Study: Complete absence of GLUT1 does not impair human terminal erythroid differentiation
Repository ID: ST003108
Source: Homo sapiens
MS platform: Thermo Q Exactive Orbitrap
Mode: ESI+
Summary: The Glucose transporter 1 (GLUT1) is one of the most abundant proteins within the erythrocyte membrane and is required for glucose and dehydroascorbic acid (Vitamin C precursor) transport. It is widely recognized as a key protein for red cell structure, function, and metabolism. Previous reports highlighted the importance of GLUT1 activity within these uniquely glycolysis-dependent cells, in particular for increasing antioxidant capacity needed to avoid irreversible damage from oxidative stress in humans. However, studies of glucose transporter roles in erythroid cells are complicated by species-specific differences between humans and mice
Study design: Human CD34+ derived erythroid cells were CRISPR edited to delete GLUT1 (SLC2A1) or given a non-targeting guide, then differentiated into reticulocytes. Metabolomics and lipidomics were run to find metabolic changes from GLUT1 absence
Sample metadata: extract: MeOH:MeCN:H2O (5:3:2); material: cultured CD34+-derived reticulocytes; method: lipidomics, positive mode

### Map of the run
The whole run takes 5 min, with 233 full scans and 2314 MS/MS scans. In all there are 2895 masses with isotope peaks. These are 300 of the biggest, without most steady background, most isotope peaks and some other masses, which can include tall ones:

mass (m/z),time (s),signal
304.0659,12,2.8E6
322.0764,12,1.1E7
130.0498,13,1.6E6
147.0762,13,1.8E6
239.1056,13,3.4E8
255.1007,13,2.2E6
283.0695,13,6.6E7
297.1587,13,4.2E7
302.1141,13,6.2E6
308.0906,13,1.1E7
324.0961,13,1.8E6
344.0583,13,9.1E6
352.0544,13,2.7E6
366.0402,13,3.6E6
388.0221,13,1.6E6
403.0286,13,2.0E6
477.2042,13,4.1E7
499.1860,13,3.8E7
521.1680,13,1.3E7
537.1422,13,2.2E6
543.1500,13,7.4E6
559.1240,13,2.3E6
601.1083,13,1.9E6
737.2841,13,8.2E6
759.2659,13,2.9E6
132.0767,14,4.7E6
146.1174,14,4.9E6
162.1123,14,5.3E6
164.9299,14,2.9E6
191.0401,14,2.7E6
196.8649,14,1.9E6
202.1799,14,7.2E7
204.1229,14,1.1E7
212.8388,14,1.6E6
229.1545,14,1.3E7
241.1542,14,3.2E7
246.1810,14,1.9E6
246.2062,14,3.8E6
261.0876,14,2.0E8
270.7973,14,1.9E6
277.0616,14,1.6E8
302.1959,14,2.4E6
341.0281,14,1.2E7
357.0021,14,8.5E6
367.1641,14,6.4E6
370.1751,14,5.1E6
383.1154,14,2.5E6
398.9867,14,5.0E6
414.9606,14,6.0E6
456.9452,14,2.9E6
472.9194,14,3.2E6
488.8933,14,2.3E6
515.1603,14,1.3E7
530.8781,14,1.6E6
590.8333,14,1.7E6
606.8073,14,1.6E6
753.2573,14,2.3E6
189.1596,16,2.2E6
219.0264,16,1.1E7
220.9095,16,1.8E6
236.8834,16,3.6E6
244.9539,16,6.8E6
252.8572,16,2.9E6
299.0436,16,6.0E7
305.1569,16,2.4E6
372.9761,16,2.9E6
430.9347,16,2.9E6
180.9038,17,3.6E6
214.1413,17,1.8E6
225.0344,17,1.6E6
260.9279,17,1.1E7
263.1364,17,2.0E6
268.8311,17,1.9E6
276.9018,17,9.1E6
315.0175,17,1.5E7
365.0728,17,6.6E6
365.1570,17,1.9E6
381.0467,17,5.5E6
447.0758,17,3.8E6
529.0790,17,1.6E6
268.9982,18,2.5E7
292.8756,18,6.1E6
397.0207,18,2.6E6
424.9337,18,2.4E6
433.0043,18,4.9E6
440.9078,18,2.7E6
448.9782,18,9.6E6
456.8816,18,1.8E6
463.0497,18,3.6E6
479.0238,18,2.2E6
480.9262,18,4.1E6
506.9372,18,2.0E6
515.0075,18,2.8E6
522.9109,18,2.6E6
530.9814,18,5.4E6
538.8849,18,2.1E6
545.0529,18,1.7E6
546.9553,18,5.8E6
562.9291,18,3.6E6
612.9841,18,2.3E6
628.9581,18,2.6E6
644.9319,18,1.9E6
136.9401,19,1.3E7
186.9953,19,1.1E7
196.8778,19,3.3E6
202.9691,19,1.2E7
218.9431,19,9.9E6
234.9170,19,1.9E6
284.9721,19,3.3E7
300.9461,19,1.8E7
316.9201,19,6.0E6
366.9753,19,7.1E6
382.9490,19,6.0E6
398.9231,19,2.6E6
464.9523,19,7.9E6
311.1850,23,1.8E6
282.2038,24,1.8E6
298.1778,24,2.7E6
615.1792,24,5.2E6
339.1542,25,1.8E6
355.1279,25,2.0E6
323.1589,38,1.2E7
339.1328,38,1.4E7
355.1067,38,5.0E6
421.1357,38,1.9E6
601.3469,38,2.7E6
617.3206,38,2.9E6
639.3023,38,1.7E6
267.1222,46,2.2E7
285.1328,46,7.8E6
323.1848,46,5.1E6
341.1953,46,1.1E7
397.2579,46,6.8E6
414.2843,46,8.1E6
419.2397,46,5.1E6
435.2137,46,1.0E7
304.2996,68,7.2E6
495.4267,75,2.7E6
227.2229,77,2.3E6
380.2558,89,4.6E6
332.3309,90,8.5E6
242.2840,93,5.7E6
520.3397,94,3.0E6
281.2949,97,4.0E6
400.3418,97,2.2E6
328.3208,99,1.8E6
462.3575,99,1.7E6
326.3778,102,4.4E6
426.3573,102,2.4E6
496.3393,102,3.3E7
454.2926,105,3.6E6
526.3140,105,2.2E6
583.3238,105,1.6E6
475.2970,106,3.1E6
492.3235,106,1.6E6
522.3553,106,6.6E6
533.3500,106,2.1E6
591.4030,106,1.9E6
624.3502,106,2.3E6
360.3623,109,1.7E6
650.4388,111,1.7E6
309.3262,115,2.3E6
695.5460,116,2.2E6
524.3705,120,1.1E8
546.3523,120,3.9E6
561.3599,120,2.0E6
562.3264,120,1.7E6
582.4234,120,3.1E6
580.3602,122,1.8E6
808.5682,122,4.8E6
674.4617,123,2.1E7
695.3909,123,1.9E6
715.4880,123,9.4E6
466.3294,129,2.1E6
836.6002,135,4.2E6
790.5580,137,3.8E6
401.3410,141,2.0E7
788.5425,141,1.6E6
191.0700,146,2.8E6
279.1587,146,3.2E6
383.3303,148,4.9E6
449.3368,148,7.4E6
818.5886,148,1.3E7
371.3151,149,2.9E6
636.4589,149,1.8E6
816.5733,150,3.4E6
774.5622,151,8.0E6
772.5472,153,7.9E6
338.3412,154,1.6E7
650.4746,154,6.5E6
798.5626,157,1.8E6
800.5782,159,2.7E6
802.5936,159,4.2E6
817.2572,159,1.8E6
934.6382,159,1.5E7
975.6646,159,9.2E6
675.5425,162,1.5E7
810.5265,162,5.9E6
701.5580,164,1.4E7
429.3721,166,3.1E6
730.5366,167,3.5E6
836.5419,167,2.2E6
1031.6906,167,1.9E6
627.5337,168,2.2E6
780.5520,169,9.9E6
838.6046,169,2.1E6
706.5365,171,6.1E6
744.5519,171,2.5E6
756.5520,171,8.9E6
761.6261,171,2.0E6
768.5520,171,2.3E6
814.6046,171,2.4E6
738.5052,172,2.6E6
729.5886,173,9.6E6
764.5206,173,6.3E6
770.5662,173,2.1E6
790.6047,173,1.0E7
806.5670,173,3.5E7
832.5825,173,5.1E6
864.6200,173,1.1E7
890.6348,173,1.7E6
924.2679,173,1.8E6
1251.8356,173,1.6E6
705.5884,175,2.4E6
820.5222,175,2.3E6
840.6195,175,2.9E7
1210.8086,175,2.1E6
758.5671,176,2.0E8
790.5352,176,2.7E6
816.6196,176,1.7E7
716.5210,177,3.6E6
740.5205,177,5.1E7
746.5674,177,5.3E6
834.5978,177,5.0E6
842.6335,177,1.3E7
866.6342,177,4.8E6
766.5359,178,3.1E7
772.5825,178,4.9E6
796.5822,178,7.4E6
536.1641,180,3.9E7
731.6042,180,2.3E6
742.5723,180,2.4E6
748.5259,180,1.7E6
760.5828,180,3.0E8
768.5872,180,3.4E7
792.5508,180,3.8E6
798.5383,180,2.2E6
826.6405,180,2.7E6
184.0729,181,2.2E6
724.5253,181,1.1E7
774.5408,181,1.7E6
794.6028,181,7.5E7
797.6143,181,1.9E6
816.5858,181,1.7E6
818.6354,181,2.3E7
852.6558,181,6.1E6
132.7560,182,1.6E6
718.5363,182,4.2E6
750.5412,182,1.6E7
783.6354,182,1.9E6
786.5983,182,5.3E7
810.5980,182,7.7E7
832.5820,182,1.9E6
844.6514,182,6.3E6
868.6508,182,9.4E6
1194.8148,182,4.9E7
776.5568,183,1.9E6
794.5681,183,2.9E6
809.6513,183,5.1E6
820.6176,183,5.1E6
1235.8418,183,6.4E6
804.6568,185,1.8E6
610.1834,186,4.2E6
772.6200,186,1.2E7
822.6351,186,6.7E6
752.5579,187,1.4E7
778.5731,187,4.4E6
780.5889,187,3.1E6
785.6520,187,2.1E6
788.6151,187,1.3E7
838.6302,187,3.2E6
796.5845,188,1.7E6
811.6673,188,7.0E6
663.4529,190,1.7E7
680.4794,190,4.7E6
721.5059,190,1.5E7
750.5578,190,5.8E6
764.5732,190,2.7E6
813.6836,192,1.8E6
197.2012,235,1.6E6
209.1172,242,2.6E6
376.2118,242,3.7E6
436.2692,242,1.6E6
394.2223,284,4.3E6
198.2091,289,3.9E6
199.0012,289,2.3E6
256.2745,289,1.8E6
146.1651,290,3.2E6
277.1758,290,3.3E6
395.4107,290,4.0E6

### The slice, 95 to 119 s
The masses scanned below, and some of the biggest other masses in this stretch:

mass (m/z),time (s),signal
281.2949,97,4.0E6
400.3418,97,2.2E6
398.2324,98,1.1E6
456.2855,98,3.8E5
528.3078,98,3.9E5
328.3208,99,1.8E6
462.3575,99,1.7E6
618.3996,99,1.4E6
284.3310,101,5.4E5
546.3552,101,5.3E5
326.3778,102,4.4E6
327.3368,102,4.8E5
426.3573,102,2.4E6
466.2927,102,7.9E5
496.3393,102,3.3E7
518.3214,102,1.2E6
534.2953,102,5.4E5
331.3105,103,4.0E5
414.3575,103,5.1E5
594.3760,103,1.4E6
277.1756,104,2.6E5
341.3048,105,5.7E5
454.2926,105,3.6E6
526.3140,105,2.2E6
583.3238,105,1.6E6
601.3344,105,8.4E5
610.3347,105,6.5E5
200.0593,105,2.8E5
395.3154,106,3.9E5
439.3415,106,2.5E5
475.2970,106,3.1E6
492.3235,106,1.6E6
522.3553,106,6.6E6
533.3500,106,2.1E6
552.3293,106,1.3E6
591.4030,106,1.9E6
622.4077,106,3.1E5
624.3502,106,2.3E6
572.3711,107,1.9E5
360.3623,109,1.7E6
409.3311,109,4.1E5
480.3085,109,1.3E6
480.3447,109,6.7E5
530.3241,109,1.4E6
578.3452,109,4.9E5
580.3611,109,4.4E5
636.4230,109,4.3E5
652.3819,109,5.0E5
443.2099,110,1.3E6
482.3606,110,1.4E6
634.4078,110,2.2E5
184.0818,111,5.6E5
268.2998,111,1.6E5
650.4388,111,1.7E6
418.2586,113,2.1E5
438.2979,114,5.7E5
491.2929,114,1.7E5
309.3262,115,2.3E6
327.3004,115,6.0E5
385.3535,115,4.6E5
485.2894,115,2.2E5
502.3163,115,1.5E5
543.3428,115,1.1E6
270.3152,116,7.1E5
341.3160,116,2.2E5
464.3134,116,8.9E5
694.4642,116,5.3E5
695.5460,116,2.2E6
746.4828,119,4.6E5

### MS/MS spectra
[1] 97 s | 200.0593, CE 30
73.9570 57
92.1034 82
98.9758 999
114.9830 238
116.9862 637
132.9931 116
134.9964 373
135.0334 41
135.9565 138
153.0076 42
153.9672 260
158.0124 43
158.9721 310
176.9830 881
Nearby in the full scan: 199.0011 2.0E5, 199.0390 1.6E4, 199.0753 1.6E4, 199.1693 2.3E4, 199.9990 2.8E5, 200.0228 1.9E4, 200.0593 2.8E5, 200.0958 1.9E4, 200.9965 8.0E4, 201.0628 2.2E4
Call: Reads as calcium adduct ion (CaC8H13N2Na+). (p = 0.72) The spectrum may be mixed.

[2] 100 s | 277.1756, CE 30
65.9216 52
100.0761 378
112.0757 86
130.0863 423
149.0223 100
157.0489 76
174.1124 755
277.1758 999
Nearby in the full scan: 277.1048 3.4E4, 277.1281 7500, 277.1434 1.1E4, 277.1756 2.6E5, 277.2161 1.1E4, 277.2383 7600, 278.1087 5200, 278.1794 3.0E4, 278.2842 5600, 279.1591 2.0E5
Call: Ion formula probably C12H25N2O5+. (p = 0.81).
Annotated peaks:
277.1758: C12H25N2O5+ precursor
174.1124: C8H16NO3+
130.0863: C6H12NO2+
112.0757: C6H10NO+
100.0761: C5H10NO+

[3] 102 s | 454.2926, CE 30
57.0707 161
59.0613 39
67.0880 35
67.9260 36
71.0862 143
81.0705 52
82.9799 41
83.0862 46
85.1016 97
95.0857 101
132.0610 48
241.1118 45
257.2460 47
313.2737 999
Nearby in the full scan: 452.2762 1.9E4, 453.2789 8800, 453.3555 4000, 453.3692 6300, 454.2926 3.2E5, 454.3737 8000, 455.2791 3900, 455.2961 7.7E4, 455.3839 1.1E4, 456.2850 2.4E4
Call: Level 3: LPE 16:0 | C21H44NO7P | [M+H]+.
Annotated peaks:
313.2737: C19H37O3+
95.0857: C7H11+
85.1016: C6H13+
83.0862: C6H11+
81.0705: C6H9+
71.0862: C5H11+
57.0707: C4H9+

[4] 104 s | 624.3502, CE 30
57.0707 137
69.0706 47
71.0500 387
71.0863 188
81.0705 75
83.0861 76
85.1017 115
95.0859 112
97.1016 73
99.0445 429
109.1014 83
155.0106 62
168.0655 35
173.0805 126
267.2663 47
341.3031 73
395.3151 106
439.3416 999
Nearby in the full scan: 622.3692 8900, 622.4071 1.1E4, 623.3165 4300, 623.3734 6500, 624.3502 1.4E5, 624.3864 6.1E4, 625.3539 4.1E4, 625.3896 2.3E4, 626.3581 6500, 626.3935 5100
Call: Ion formula C29H55NO11P+; adduct and structure open. (p = 0.98). Likely class: Glycerophospholipids.
Annotated peaks:
439.3416: C26H47O5+
395.3151: C24H43O4+
173.0805: C8H13O4+
155.0106: C3H8O5P+
109.1014: C8H13+
99.0445: C5H7O2+
97.1016: C7H13+
95.0859: C7H11+
85.1017: C6H13+
83.0861: C6H11+
81.0705: C6H9+
71.0863: C5H11+
71.0500: C4H7O+
69.0706: C5H9+
57.0707: C4H9+

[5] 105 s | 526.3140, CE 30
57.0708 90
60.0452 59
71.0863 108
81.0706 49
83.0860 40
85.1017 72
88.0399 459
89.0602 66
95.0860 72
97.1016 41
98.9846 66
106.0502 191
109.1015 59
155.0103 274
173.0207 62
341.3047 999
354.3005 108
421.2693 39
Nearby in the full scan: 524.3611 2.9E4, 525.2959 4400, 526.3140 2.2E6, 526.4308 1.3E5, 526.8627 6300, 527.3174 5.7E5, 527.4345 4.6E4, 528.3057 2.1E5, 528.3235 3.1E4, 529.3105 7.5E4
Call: Tentative: LPS 18:0 (C24H48NO9P, [M+H]+).
Annotated peaks:
354.3005: C21H40NO3+
341.3047: C21H41O3+
173.0207: C3H10O6P+
155.0103: C3H8O5P+
109.1015: C8H13+
106.0502: C3H8NO3+
98.9846: H4O4P+
97.1016: C7H13+
95.0860: C7H11+

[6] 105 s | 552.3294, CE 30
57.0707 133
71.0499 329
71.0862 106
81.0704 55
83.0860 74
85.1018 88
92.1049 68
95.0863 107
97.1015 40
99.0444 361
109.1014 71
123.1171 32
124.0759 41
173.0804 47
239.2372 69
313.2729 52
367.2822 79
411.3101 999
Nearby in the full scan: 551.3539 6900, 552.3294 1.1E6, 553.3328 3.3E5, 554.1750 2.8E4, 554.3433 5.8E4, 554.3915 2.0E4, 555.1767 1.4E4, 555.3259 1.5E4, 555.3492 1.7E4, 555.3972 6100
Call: Ion formula C26H51NO9P+; adduct and structure open. (p = 0.97). Likely class: Glycerophospholipids.
Annotated peaks:
411.3101: C24H43O5+
239.2372: C16H31O+
124.0759: C7H10NO+
109.1014: C8H13+
99.0444: C5H7O2+
95.0863: C7H11+
85.1018: C6H13+
83.0860: C6H11+
81.0704: C6H9+
71.0862: C5H11+
71.0499: C4H7O+
57.0707: C4H9+

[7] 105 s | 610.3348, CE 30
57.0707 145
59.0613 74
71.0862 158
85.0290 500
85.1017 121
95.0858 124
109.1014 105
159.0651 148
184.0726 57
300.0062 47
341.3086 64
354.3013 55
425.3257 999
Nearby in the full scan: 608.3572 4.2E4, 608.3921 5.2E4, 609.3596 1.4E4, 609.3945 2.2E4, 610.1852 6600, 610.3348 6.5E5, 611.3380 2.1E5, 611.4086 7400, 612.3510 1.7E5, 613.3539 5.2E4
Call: Ion formula C28H53NO11P+; adduct and structure open. (p = 0.98). Likely class: Glycerophospholipids.
Annotated peaks:
425.3257: C25H45O5+
354.3013: C21H40NO3+
159.0651: C7H11O4+
109.1014: C8H13+
95.0858: C7H11+
85.1017: C6H13+
85.0290: C4H5O2+
71.0862: C5H11+
57.0707: C4H9+

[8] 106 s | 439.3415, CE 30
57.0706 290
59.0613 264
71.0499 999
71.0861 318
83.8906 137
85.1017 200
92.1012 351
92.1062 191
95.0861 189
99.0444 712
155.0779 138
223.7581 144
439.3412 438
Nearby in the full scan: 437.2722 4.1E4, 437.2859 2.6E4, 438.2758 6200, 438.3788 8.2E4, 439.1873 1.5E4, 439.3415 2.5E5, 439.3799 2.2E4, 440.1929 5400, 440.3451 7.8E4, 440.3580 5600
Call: Ion formula C26H47O5+; adduct and structure open. (p = 0.97).
Annotated peaks:
439.3412: C26H47O5+ precursor
99.0444: C5H7O2+
95.0861: C7H11+
85.1017: C6H13+
71.0861: C5H11+
71.0499: C4H7O+
57.0706: C4H9+

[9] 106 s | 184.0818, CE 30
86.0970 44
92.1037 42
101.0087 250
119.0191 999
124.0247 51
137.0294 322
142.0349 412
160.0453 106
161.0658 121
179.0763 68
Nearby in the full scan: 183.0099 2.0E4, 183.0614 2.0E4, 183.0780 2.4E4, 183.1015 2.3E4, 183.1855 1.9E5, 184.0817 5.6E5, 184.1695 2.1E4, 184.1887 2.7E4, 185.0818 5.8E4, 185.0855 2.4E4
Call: Reads as magnesium adduct ion (MgC7H14NO3+). (p = 0.67)

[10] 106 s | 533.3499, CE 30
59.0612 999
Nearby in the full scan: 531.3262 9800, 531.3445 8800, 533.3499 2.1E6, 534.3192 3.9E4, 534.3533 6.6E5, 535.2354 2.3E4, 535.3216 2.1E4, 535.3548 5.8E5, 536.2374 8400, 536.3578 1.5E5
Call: Ion formula C30H50N2O4P+; adduct and structure open. This ion alone may not settle the call. (p = 0.92).
Annotated peaks:
59.0612: C2H7N2+

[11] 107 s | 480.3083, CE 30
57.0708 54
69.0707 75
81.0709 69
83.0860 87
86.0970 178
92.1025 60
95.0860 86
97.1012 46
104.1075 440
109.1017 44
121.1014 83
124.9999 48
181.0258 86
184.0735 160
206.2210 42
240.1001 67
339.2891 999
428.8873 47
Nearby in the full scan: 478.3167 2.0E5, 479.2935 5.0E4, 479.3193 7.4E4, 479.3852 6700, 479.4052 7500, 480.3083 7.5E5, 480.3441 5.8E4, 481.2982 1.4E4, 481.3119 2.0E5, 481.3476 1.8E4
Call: Ion formula C23H47NO7P+; adduct and structure open. (p = 1.00). Likely class: Glycerophospholipids.
Annotated peaks:
339.2891: C21H39O3+
240.1001: C8H19NO5P+
184.0735: C5H15NO4P+
181.0258: C5H10O5P+
124.9999: C2H6O4P+
121.1014: C9H13+
109.1017: C8H13+
104.1075: C5H14NO+
97.1012: C7H13+
95.0860: C7H11+
86.0970: C5H12N+
83.0860: C6H11+
81.0709: C6H9+
69.0707: C5H9+
57.0708: C4H9+

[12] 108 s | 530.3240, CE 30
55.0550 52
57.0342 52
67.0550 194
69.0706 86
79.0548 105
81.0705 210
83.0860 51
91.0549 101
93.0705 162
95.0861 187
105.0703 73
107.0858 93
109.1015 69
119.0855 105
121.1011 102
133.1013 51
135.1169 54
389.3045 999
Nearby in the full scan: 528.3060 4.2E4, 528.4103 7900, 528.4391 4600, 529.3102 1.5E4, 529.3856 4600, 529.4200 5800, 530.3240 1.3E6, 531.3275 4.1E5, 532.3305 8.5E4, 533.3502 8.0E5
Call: Lipid: LPE 22:4 (C27H48NO7P, [M+H]+).
Annotated peaks:
389.3045: C25H41O3+
135.1169: C10H15+
133.1013: C10H13+
121.1011: C9H13+
119.0855: C9H11+
109.1015: C8H13+
107.0858: C8H11+
105.0703: C8H9+
95.0861: C7H11+
93.0705: C7H9+
91.0549: C7H7+
83.0860: C6H11+
81.0705: C6H9+
79.0548: C6H7+
69.0706: C5H9+
67.0550: C5H7+
57.0342: C3H5O+
55.0550: C4H7+

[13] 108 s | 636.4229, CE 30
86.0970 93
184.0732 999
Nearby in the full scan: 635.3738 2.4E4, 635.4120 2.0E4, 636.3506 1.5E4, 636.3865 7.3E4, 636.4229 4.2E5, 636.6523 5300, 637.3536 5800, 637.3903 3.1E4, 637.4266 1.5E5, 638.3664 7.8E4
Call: Ion formula C32H63NO9P+; adduct and structure open. (p = 1.00). Likely class: Glycerophospholipids.
Annotated peaks:
184.0732: C5H15NO4P+
86.0970: C5H12N+

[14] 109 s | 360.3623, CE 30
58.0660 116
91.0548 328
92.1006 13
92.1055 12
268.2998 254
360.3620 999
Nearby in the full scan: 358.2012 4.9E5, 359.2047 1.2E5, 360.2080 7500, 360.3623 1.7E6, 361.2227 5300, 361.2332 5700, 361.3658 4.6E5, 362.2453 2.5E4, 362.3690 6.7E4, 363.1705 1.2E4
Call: [M]+ of C25H46N: Cetalkonium, CCCCCCCCCCCCCCCC[N+](C)(C)Cc1ccccc1, or an isomer much like it. (p = 0.97). Likely class: Benzene and substituted derivatives.
Annotated peaks:
360.3620: C25H46N+ precursor
268.2998: C18H38N+ (loss of C7H8)
91.0548: C7H7+
58.0660: C3H8N+

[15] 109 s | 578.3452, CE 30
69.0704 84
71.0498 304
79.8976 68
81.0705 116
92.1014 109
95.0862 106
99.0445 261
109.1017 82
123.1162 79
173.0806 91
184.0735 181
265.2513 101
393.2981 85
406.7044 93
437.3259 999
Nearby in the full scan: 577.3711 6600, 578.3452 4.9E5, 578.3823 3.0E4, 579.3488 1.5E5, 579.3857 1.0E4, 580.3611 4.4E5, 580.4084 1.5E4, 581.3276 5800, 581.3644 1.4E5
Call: Ion formula C28H53NO9P+; adduct and structure open. (p = 0.96). Likely class: Glycerophospholipids.
Annotated peaks:
437.3259: C26H45O5+
184.0735: C5H15NO4P+
173.0806: C8H13O4+
123.1162: C9H15+
109.1017: C8H13+
99.0445: C5H7O2+
95.0862: C7H11+
81.0705: C6H9+
71.0498: C4H7O+
69.0704: C5H9+

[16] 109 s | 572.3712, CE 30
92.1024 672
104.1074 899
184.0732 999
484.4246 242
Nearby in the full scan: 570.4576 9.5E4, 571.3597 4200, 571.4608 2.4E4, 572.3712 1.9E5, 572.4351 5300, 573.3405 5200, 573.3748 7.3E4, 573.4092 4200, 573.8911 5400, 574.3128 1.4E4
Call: Ion formula probably C30H55NO7P+. (p = 0.87). Likely class: Glycerophospholipids.
Annotated peaks:
184.0732: C5H15NO4P+
104.1074: C5H14NO+

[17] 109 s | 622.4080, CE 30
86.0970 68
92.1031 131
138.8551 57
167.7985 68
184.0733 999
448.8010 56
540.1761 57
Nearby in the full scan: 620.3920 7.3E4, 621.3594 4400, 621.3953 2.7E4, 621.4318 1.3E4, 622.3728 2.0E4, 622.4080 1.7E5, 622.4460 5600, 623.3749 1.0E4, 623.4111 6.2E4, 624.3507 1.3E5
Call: Probably PC 23:1;O, C31H60NO9P, as [M+H]+. A better scan would help confirm this. (p = 0.76).
Annotated peaks:
184.0733: C5H15NO4P+
86.0970: C5H12N+

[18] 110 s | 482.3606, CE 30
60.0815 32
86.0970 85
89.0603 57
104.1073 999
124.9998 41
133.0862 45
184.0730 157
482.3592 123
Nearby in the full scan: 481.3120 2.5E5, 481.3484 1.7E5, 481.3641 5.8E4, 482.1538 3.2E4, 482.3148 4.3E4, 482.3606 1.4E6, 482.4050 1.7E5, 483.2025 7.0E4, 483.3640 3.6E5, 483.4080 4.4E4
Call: Lipid LPC O-16:0 (C24H52NO6P, [M+H]+), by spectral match. (ether lysophosphatidylcholine).
Annotated peaks:
482.3592: C24H53NO6P+ precursor
184.0730: C5H15NO4P+
124.9998: C2H6O4P+
104.1073: C5H14NO+
86.0970: C5H12N+
60.0815: C3H10N+

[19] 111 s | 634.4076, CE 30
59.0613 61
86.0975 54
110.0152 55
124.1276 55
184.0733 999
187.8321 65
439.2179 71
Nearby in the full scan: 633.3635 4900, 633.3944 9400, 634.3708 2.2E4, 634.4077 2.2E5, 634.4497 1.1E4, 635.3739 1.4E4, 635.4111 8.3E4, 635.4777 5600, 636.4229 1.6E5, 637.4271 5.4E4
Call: Probably PS 26:0, C32H62NO10P, as [M+H-H2O]+. (p = 0.77).
Annotated peaks:
184.0733: C5H15NO4P+
86.0975: C5H12N+

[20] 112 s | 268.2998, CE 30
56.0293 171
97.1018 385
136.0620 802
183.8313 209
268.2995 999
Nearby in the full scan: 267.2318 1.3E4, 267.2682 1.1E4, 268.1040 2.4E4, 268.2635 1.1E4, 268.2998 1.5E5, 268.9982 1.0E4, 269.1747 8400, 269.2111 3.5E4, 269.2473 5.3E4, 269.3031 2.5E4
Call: Ion formula C18H38N+; adduct and structure open. May be an in-source fragment.

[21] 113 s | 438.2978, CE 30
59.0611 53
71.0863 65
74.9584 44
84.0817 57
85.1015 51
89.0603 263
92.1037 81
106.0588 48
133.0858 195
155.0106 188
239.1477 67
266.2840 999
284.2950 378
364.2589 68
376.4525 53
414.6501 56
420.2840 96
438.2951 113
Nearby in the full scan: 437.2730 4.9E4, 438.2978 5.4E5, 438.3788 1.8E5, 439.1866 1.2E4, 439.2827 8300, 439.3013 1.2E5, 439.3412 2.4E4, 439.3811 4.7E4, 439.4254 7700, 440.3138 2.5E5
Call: [M+H]+ of C21H44NO6P. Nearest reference: LPE O-16:1; the fit is partial. Belongs to ether lysophosphatidylethanolamine.
Annotated peaks:
438.2951: C21H45NO6P+ precursor
284.2950: C18H38NO+
266.2840: C18H36N+
85.1015: C6H13+

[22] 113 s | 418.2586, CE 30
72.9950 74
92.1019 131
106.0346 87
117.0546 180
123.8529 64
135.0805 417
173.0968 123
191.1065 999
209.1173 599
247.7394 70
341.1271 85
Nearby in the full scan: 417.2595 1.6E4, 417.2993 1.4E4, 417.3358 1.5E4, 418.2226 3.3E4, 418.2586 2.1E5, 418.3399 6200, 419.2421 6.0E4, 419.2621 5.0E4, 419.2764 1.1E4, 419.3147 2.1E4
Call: Likely formula C24H32O5 ([M+NH4]+, ion C24H36NO5+). (p = 0.98).
Annotated peaks:
209.1173: C12H17O3+
191.1065: C12H15O2+
173.0968: C12H13O+
135.0805: C9H11O+
117.0546: C5H9O3+
Ranked candidates for C24H32O5 [M+NH4]+:
CCCOCC(O)COc1ccc(C(C)(C)c2ccc(OCC3CO3)cc2)cc1 (0.27)
CC(C)OCC(O)COc1ccc(C(C)(C)c2ccc(OCC3CO3)cc2)cc1 (in silico) (0.16)
something else (0.57)

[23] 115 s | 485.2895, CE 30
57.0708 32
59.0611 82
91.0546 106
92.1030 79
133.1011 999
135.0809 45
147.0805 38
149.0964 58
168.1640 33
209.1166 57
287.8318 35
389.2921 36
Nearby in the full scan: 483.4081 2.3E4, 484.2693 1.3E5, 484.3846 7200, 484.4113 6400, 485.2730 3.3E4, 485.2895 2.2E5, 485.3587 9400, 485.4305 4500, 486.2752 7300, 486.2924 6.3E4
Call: Likely CCCc1ccc(C2OC(C(O)CO)C3OC(c4ccc(CCC)cc4)OC(CCC)C3O2)cc1 (C29H40O6, [M+H]+). (p = 0.79). Likely class: Benzene and substituted derivatives.
Annotated peaks:
149.0964: C10H13O+
135.0809: C9H11O+
133.1011: C10H13+
91.0546: C7H7+ benzyl/tropylium
Ranked candidates for C29H40O6 [M+H]+:
CCCc1ccc(C2OC(C(O)CO)C3OC(c4ccc(CCC)cc4)OC(CCC)C3O2)cc1 (0.79)
something else (0.21)

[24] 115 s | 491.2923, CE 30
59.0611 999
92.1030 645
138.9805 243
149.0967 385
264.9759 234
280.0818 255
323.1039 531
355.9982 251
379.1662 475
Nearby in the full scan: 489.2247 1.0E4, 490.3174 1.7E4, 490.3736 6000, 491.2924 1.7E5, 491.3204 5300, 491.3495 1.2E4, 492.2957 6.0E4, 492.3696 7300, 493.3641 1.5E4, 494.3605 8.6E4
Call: Unknown.

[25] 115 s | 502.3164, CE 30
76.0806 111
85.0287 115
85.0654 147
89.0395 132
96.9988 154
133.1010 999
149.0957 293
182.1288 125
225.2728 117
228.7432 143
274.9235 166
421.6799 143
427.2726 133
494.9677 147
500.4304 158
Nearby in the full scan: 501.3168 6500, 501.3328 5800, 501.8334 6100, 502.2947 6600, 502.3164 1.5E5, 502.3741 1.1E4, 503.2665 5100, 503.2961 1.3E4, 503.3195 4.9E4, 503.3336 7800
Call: Appears at about the same time as scan 23, and the two masses fit one molecule, C29H40O6, as [M+H]+ there and [M+NH4]+ here. Likely CCCc1ccc(C2OC(C(O)CO)C3OC(c4ccc(CCC)cc4)OC(CCC)C3O2)cc1 (C29H40O6, [M+NH4]+). (p = 0.71).
Annotated peaks:
427.2726: C26H37NO4+•
149.0957: C10H13O+
133.1010: C10H13+
89.0395: C7H5+
85.0654: C5H9O+
85.0287: C4H5O2+
Ranked candidates for C29H40O6 [M+NH4]+:
CCCc1ccc(C2OC(C(O)CO)C3OC(c4ccc(CCC)cc4)OC(CCC)C3O2)cc1 (0.71)
something else (0.29)

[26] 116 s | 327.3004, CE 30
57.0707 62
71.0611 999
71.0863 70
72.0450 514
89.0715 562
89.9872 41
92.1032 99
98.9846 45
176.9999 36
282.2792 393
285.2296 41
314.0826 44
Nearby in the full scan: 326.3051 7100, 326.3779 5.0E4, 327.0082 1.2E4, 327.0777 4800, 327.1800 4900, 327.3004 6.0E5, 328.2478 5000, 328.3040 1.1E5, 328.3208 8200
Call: Likely formula C19H38N2O2 ([M+H]+, ion C19H39N2O2+). (p = 0.93).
Annotated peaks:
282.2792: C18H36NO+ (loss of CH3NO)
89.0715: C3H9N2O+
72.0450: C3H6NO+
71.0863: C5H11+
71.0611: C3H7N2+
57.0707: C4H9+
Ranked candidates for C19H38N2O2 [M+H]+:
CCCCCCCCCCCCCCCC(=O)NCCNC=O (in silico) (0.07)
N-(3-amino-3-oxopropyl)hexadecanamide, CCCCCCCCCCCCCCCC(=O)NCCC(N)=O (0.04)
something else (0.89)

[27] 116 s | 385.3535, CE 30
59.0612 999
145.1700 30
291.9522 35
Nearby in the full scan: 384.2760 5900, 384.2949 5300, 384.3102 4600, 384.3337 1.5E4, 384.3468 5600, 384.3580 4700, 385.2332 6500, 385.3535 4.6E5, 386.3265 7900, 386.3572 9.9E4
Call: Ranked ion formulas (unconfirmed): C21H45N4O2+ 0.12.

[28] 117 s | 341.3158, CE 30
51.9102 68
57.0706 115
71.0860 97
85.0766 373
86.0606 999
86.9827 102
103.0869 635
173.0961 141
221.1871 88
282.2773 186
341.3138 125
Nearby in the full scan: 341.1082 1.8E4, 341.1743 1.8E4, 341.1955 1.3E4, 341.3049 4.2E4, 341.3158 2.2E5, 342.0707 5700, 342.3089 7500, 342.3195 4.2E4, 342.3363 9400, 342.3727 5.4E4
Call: Likely formula C20H40N2O2 ([M+H]+, ion C20H41N2O2+). (p = 0.96).
Annotated peaks:
341.3138: C20H41N2O2+ precursor
103.0869: C4H11N2O+
86.0606: C4H8NO+
85.0766: C4H9N2+
71.0860: C5H11+
57.0706: C4H9+
Ranked candidates for C20H40N2O2 [M+H]+:
CCCCCCCCCCCCCCCC(=O)NCCNC(C)=O (in silico) (0.20)
something else (0.80)

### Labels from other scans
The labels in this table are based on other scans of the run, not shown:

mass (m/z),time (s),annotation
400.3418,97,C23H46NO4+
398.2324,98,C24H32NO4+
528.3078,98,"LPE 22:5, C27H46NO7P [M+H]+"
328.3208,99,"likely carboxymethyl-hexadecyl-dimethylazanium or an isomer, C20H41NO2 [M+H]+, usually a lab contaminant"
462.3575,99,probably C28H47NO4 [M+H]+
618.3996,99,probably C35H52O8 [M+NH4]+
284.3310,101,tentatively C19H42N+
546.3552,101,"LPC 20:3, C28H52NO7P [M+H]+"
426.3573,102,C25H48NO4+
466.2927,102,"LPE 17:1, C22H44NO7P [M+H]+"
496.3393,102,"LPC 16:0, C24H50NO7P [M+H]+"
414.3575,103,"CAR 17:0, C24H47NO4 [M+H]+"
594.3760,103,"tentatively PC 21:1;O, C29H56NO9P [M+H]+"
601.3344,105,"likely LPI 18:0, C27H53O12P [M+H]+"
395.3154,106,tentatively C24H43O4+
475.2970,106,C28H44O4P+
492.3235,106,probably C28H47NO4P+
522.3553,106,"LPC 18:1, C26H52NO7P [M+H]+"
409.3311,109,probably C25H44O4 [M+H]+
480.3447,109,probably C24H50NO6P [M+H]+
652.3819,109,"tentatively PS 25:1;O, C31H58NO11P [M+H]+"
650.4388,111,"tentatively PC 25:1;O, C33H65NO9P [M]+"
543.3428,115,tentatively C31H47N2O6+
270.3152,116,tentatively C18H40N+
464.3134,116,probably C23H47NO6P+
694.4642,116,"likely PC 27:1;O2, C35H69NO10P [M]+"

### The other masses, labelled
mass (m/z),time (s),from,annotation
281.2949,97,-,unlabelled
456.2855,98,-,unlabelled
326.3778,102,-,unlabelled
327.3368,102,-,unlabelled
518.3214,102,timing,probably [M+Na]+ of the molecule that gives 496.3393 (LPC 16:0)
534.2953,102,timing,probably [M+K]+ of the molecule that gives 496.3393 (LPC 16:0)
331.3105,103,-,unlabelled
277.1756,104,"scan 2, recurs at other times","tentatively C12H25N2O5+ (perhaps background, or a peak's tail)"
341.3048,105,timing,probably an in-source fragment of the molecule that gives 526.3140 (tentatively LPS 18:0 or an isomer)
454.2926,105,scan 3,"LPE 16:0, C21H44NO7P [M+H]+"
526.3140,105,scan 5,"tentatively LPS 18:0 or an isomer, C24H48NO9P [M+H]+"
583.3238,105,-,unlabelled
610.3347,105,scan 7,C28H53NO11P+
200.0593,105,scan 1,probably a calcium adduct ion
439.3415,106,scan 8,C26H47O5+
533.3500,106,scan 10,probably C30H50N2O4P+
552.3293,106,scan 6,C26H51NO9P+
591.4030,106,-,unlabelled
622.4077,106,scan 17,"likely PC 23:1;O, C31H60NO9P [M+H]+"
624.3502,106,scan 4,C29H55NO11P+
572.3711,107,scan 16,tentatively C30H55NO7P+
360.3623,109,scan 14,"Cetalkonium or an isomer, C25H46N [M]+, usually a lab contaminant"
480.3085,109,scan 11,C23H47NO7P+
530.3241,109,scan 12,"LPE 22:4, C27H48NO7P [M+H]+"
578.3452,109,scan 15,C28H53NO9P+
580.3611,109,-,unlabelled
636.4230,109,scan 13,C32H63NO9P+
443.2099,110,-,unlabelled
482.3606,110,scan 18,"putatively LPC O-16:0, C24H52NO6P [M+H]+"
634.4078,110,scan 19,"likely PS 26:0, C32H62NO10P [M+H-H2O]+"
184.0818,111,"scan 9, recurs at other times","probably a magnesium adduct ion (perhaps background, or a peak's tail)"
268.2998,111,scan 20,probably C18H38N+
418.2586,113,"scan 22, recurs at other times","probably C24H32O5 [M+NH4]+ (perhaps background, or a peak's tail)"
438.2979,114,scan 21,"tentatively LPE O-16:1 or an isomer, C21H44NO6P [M+H]+"
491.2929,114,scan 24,unlabelled
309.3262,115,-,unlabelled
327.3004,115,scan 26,probably C19H38N2O2 [M+H]+
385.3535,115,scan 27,unlabelled
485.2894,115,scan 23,"likely CCCc1ccc(C2OC(C(O)CO)C3OC(c4ccc(CCC)cc4)OC(CCC)C3O2)cc1, C29H40O6 [M+H]+"
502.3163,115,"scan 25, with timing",probably [M+NH4]+ of the molecule that gives 485.2894 (C29H40O6)
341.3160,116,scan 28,probably C20H40N2O2 [M+H]+
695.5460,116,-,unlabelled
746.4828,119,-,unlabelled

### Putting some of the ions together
- At 102 s, 3 masses probably come from one molecule, LPC 16:0 (C24H50NO7P): 496.3393 [M+H]+, 518.3214 [M+Na]+ and 534.2953 [M+K]+.
- At 105 s, 2 masses probably come from one molecule, tentatively LPS 18:0 or an isomer (C24H48NO9P): 526.3140 [M+H]+ and 341.3048 fragment.
- At 115 s, 2 masses probably come from one molecule, likely CCCc1ccc(C2OC(C(O)CO)C3OC(c4ccc(CCC)cc4)OC(CCC)C3O2)cc1 (C29H40O6): 485.2894 [M+H]+ and 502.3163 [M+NH4]+.